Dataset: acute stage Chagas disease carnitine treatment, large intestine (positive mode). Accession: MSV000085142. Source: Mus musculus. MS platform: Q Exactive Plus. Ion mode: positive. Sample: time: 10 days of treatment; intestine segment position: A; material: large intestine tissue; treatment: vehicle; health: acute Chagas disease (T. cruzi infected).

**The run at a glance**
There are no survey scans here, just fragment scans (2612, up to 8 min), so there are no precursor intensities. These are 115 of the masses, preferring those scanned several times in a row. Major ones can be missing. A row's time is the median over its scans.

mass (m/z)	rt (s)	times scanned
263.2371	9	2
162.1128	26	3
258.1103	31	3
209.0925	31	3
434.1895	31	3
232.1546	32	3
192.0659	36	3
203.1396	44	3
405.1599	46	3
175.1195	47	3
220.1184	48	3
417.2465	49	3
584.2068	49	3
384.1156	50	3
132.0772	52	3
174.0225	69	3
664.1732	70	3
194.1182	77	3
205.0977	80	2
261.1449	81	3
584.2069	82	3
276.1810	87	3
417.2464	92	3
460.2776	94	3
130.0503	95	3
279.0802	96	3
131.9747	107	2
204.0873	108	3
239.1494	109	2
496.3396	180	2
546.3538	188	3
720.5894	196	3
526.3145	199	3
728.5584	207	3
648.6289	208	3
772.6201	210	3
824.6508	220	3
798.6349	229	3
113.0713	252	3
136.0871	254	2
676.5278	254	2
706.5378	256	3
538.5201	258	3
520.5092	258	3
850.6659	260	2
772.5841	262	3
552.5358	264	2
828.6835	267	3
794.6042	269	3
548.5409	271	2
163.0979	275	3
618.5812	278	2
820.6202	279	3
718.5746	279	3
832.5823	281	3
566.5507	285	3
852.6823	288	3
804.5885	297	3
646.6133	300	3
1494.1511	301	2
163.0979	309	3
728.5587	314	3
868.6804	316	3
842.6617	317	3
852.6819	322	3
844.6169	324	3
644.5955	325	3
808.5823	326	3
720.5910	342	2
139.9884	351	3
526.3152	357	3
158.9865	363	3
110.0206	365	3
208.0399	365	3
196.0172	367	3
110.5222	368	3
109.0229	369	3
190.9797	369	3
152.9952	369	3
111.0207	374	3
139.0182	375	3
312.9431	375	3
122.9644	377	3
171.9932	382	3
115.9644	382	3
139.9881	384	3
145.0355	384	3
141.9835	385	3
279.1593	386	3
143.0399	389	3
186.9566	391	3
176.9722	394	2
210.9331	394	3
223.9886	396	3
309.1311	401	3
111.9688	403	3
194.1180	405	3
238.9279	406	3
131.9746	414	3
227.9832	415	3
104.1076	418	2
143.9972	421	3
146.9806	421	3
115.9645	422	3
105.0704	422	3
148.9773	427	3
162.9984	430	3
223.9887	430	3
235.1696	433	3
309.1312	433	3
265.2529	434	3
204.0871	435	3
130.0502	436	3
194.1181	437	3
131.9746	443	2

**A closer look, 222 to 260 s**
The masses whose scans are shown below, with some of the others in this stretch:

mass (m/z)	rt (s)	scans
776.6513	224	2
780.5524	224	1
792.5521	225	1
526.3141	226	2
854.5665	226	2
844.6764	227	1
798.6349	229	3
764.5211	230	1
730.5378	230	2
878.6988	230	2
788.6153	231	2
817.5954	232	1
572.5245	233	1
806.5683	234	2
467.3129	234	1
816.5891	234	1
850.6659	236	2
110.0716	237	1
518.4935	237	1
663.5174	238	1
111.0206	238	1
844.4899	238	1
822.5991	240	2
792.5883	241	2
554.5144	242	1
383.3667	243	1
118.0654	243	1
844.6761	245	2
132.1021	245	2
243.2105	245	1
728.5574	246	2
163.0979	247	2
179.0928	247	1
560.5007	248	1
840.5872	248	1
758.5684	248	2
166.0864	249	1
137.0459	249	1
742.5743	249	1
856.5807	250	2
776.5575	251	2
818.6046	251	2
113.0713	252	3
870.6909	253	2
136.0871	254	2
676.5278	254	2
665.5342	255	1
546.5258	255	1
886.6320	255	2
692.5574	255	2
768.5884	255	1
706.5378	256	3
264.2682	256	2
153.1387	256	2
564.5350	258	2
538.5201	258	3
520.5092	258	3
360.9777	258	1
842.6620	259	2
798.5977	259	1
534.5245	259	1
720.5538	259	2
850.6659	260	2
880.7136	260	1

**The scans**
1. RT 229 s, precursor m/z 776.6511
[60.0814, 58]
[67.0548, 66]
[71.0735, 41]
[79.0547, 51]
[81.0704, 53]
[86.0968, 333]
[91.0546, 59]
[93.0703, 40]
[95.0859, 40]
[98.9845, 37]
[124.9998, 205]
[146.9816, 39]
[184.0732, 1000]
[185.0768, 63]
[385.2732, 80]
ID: Fragment formulas: 184.0732 C5H15NO4P+, 124.9998 C2H6O4P+, 86.0968 C5H12N+. Probably PC O-36:0, C44H90NO7P, as [M+H]+. Estimated probability 0.75.

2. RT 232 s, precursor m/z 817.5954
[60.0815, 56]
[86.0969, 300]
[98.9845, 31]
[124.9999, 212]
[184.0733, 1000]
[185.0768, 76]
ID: Tentative composition C48H83NO7P+. Estimated probability 0.81. Class: Glycerophospholipids. The selected precursor is its M+1 isotope peak.

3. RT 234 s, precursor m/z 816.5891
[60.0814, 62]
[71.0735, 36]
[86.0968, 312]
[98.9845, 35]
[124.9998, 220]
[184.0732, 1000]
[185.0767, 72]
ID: Fragments: 86.0968 C5H12N+, 60.0814 C3H10N+. Tentative composition C46H84NNaO7P+. Estimated probability 0.57.

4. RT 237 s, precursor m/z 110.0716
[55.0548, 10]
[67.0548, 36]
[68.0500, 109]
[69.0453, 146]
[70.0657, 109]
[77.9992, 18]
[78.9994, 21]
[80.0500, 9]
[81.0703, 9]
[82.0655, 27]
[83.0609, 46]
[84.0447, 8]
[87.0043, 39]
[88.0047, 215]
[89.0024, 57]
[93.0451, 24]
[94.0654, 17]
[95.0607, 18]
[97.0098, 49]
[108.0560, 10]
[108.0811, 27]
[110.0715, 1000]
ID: Precursor loses NH3 to 93.0451, HCN to 83.0609. Fragment formulas: 70.0657 C4H8N+, 69.0453 C3H5N2+, 68.0500 C4H6N+. Ion formula C5H8N3+; adduct and structure open.

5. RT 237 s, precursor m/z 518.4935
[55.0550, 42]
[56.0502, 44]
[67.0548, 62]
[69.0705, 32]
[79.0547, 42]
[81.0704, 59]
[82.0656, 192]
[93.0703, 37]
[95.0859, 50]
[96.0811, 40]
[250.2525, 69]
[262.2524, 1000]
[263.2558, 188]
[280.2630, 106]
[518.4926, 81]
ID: Peaks explained: 280.2630 C18H34NO+, 262.2524 C18H32N+, 250.2525 C17H32N+, 82.0656 C5H8N+. A weak lead: Cer 34:2;O2, C34H65NO3, [M+H-H2O]+. Estimated probability 0.60.

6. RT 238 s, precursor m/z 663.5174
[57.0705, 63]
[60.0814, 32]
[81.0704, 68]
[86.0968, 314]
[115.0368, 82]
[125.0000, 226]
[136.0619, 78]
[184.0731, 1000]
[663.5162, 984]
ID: By mass alone: 86.0968 C5H12N+, 81.0704 C6H9+, 57.0705 C4H9+. Formula: undetermined. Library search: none.

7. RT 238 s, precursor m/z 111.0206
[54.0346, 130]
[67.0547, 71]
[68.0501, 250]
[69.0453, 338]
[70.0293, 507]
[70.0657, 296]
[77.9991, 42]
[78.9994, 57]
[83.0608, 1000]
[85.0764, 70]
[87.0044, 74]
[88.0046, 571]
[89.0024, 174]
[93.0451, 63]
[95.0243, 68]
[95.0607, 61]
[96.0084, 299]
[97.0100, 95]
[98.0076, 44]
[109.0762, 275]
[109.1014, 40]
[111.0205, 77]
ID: By mass alone: 96.0084 C4H2NO2+, 95.0243 C4H3N2O+. Formula: undetermined. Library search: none.

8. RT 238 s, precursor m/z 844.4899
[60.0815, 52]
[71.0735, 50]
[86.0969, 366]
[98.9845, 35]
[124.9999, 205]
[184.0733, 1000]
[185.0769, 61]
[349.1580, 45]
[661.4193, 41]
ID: By mass alone: 86.0969 C5H12N+, 60.0815 C3H10N+. Formula: undetermined. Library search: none.

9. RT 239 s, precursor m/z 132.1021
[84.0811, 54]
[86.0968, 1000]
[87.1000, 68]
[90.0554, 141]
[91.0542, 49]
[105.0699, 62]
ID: Precursor loses C3H6 to 90.0554, CH2O2 to 86.0968. Peaks explained: 90.0554 C3H8NO2+, 86.0968 C5H12N+, 84.0811 C5H10N+. [M+H]+ of C6H13NO2; a weak lead is Leucine, CC(C)CC(N)C(=O)O or something close to it. Estimated probability 0.64. Class: Carboxylic acids and derivatives.

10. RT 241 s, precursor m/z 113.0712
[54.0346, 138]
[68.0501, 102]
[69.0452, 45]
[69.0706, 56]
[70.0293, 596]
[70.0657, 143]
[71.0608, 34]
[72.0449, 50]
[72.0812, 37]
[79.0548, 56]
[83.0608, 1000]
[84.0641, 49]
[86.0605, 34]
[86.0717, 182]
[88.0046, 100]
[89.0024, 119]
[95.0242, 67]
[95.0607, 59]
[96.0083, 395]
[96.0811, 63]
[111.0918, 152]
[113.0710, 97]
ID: Precursor loses CH2O to 83.0608, HNCO to 70.0657, CH3NO to 68.0501. Assigned ions: 95.0607 C5H7N2+, 83.0608 C4H7N2+, 70.0657 C4H8N+, 70.0293 C3H4NO+, 68.0501 C4H6N+, 54.0346 C3H4N+. C5H9N2O+; most likely C5H8N2O as [M+H]+. No structure assigned. Estimated probability 0.87.

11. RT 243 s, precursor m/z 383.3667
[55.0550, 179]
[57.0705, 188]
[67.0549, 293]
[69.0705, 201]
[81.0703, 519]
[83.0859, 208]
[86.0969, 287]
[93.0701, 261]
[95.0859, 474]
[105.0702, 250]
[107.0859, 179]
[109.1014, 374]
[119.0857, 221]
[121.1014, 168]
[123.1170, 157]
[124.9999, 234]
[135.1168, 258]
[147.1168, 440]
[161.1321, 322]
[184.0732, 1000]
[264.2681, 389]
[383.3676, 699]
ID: By mass alone: 161.1321 C12H17+, 147.1168 C11H15+, 109.1014 C8H13+, 95.0859 C7H11+, 81.0703 C6H9+. Formula: undetermined. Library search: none.

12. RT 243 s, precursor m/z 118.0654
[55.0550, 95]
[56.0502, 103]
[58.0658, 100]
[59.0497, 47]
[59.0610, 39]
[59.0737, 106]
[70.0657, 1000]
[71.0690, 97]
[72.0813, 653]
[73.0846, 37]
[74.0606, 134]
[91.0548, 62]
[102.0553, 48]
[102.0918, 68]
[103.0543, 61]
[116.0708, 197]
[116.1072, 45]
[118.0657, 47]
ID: Ion formula C8H8N+; adduct and structure open.

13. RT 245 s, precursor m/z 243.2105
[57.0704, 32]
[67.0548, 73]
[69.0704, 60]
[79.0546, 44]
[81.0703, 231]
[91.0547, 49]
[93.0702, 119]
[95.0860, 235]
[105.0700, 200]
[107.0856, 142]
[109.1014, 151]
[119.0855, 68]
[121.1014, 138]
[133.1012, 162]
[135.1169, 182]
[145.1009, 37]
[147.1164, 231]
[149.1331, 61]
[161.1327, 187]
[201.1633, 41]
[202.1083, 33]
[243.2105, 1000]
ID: Fragment formulas: 147.1164 C11H15+, 105.0700 C8H9+, 95.0860 C7H11+, 81.0703 C6H9+. Ion formula C18H27+; adduct and structure open. Estimated probability 1.00.

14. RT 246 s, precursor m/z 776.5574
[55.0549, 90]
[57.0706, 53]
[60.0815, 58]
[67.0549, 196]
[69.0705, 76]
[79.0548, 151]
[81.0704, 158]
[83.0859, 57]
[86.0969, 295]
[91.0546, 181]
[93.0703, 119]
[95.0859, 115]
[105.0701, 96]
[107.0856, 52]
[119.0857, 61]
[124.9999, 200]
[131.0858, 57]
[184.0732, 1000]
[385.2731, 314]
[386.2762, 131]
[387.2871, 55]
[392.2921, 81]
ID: Tentative composition C45H79NO7P+. Estimated probability 0.80. Class: Glycerophospholipids. A better scan would help confirm this.

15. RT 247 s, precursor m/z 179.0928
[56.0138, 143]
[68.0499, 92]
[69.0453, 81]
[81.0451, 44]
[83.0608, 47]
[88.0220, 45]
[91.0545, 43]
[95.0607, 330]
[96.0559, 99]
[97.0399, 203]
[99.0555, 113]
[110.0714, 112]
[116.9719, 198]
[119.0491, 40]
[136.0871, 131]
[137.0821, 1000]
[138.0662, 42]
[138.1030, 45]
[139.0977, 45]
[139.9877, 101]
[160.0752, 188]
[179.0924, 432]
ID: Precursor loses C2H2O to 137.0821, HNCO to 136.0871. C8H11N4O+; most likely C8H10N4O as [M+H]+. No structure assigned. Estimated probability 0.80.

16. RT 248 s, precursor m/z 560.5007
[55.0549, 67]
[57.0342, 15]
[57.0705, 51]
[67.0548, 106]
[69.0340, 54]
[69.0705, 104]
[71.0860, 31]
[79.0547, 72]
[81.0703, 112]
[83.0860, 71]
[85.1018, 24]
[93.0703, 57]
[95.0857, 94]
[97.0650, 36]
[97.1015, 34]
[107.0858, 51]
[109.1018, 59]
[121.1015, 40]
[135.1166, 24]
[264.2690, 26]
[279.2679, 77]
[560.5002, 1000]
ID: Fragments: 81.0703 C6H9+, 69.0705 C5H9+, 67.0548 C5H7+. C34H67NNaO3+; most likely C34H67NO3 as [M+Na]+. No structure assigned. Estimated probability 0.78.

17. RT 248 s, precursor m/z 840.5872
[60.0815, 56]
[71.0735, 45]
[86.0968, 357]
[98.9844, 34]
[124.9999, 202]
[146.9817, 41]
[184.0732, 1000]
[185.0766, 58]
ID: Tentative composition C48H84NNaO7P+. Estimated probability 0.67. Class: Glycerophospholipids. A better scan would help confirm this.

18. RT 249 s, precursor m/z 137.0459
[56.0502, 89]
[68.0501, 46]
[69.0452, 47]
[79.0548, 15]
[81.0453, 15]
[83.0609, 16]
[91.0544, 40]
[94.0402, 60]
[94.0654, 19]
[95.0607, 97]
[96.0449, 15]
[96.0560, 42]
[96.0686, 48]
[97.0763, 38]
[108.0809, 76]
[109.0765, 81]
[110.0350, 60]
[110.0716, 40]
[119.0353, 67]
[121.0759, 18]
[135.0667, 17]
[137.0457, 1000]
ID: Precursor loses H2O to 119.0353, HCN to 110.0350, HNCO to 94.0402. Fragments: 119.0353 C5H3N4+, 110.0350 C4H4N3O+, 94.0402 C4H4N3+. C5H5N4O+; most likely C5H4N4O as [M+H]+. No structure assigned.

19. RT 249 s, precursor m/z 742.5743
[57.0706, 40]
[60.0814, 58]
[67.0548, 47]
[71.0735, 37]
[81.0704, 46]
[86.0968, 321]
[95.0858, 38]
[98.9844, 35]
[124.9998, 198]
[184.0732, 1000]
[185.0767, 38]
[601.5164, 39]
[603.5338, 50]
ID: Peaks explained: 184.0732 C5H15NO4P+, 124.9998 C2H6O4P+, 86.0968 C5H12N+, 60.0814 C3H10N+. Probably PC O-34:3, C42H80NO7P, as [M+H]+. Estimated probability 0.87.

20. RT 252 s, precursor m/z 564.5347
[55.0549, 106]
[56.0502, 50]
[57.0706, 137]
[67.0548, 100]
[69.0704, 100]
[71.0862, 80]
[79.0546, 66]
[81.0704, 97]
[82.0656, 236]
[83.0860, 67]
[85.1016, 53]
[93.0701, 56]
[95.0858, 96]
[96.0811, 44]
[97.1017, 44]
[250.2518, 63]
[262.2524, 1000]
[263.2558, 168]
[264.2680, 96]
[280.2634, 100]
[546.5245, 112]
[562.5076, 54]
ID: Precursor loses H2O to 546.5245. Assigned product ions: 546.5245 C36H68NO2+, 262.2524 C18H32N+, 82.0656 C5H8N+, 69.0704 C5H9+, 57.0706 C4H9+, 55.0549 C4H7+. A weak lead: Cer 36:2;O2, C36H69NO3, [M+H]+. Estimated probability 0.54.

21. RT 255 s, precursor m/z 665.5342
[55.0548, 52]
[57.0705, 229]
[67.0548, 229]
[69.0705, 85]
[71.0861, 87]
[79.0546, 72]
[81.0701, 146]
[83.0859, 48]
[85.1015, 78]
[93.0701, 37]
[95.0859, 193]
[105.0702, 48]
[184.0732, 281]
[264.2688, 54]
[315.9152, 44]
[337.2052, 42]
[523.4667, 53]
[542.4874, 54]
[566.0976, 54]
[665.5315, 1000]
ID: By mass alone: 95.0859 C7H11+, 81.0701 C6H9+, 71.0861 C5H11+, 67.0548 C5H7+, 57.0705 C4H9+. Formula: undetermined. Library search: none.

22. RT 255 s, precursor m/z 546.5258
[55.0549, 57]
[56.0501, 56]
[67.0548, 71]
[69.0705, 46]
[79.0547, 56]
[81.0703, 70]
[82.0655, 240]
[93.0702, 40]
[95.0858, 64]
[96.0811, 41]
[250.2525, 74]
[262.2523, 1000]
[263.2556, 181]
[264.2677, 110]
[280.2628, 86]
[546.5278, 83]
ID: Elutes with scan 20, and together they fit one molecule, C36H69NO3, as [M+H]+ there and [M+H-H2O]+ here. Peaks explained: 264.2677 C18H34N+, 262.2523 C18H32N+, 82.0655 C5H8N+. A weak lead: Cer 36:2;O2, C36H69NO3, [M+H-H2O]+. Estimated probability 0.68.

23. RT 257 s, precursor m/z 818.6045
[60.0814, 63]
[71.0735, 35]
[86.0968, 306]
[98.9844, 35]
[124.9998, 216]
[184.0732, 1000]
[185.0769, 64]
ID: ether phosphatidylcholine; PC O-40:7; C48H84NO7P; [M+H]+.

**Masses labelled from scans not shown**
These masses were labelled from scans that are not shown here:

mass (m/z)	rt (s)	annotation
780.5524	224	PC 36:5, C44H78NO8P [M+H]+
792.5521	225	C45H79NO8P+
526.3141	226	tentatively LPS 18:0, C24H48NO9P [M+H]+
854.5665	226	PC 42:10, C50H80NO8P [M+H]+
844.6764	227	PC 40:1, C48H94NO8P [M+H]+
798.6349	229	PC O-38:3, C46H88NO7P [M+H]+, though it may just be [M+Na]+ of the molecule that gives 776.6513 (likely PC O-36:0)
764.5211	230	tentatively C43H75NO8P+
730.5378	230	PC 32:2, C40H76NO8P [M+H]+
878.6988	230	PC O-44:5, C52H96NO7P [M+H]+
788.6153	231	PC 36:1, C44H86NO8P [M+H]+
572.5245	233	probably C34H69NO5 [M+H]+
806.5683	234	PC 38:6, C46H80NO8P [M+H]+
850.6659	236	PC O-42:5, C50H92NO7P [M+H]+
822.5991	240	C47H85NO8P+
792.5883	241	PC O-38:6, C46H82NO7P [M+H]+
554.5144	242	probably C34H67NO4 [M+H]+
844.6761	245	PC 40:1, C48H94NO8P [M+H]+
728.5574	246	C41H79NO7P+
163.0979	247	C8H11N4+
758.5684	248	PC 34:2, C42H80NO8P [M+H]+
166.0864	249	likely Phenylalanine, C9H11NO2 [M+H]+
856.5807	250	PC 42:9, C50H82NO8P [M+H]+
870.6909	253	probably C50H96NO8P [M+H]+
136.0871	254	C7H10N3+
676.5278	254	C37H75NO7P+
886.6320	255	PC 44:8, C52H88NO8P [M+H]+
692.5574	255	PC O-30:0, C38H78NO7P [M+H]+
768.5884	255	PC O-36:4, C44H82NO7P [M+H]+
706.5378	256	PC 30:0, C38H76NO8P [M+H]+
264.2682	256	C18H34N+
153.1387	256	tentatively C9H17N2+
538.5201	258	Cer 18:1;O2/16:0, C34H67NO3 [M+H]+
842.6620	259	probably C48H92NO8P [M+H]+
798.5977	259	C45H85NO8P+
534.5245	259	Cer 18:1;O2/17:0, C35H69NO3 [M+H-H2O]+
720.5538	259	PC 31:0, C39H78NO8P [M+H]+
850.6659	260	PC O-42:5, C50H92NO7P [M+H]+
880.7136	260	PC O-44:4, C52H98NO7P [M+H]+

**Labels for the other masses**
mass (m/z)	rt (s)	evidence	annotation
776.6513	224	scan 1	likely PC O-36:0, C44H90NO7P [M+H]+
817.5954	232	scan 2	perhaps an isotope peak of C48H83NO7P+
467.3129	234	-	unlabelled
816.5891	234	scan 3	tentatively C46H84NNaO7P+
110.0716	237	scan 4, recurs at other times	probably C5H8N3+ (perhaps background, or a peak's tail)
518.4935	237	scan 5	tentatively Cer 34:2;O2, C34H65NO3 [M+H-H2O]+
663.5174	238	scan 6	unlabelled
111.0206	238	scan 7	unlabelled
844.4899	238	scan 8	unlabelled
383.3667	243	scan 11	unlabelled
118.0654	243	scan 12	probably C8H8N+
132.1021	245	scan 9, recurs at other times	tentatively Leucine or an isomer, C6H13NO2 [M+H]+ (perhaps background, or a peak's tail)
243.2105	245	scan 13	C18H27+
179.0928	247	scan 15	probably C8H10N4O [M+H]+
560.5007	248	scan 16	probably C34H67NO3 [M+Na]+
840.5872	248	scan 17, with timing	probably [M+Na]+ of the molecule that gives 818.6046 (PC O-40:7)
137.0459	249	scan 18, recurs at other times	probably C5H4N4O [M+H]+ (perhaps background, or a peak's tail)
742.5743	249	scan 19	likely PC O-34:3, C42H80NO7P [M+H]+
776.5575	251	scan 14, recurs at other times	tentatively C45H79NO7P+ (perhaps background, or a peak's tail)
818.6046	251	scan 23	PC O-40:7, C48H84NO7P [M+H]+
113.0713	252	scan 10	probably C5H8N2O [M+H]+
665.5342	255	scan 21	unlabelled
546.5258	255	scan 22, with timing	probably [M+H-H2O]+ of the molecule that gives 564.5350 (tentatively Cer 36:2;O2)
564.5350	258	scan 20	tentatively Cer 36:2;O2, C36H69NO3 [M+H]+
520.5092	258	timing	probably [M+H-H2O]+ of the molecule that gives 538.5201 (Cer 18:1;O2/16:0)
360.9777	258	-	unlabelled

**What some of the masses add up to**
- At 251 s, 2 masses probably come from one molecule, PC O-40:7 (C48H84NO7P): 818.6046 [M+H]+ and 840.5872 [M+Na]+.
- At 258 s, 2 masses probably come from one molecule, tentatively Cer 36:2;O2 (C36H69NO3): 564.5350 [M+H]+ and 546.5258 [M+H-H2O]+.
- At 258 s, 2 masses probably come from one molecule, Cer 18:1;O2/16:0 (C34H67NO3): 538.5201 [M+H]+ and 520.5092 [M+H-H2O]+.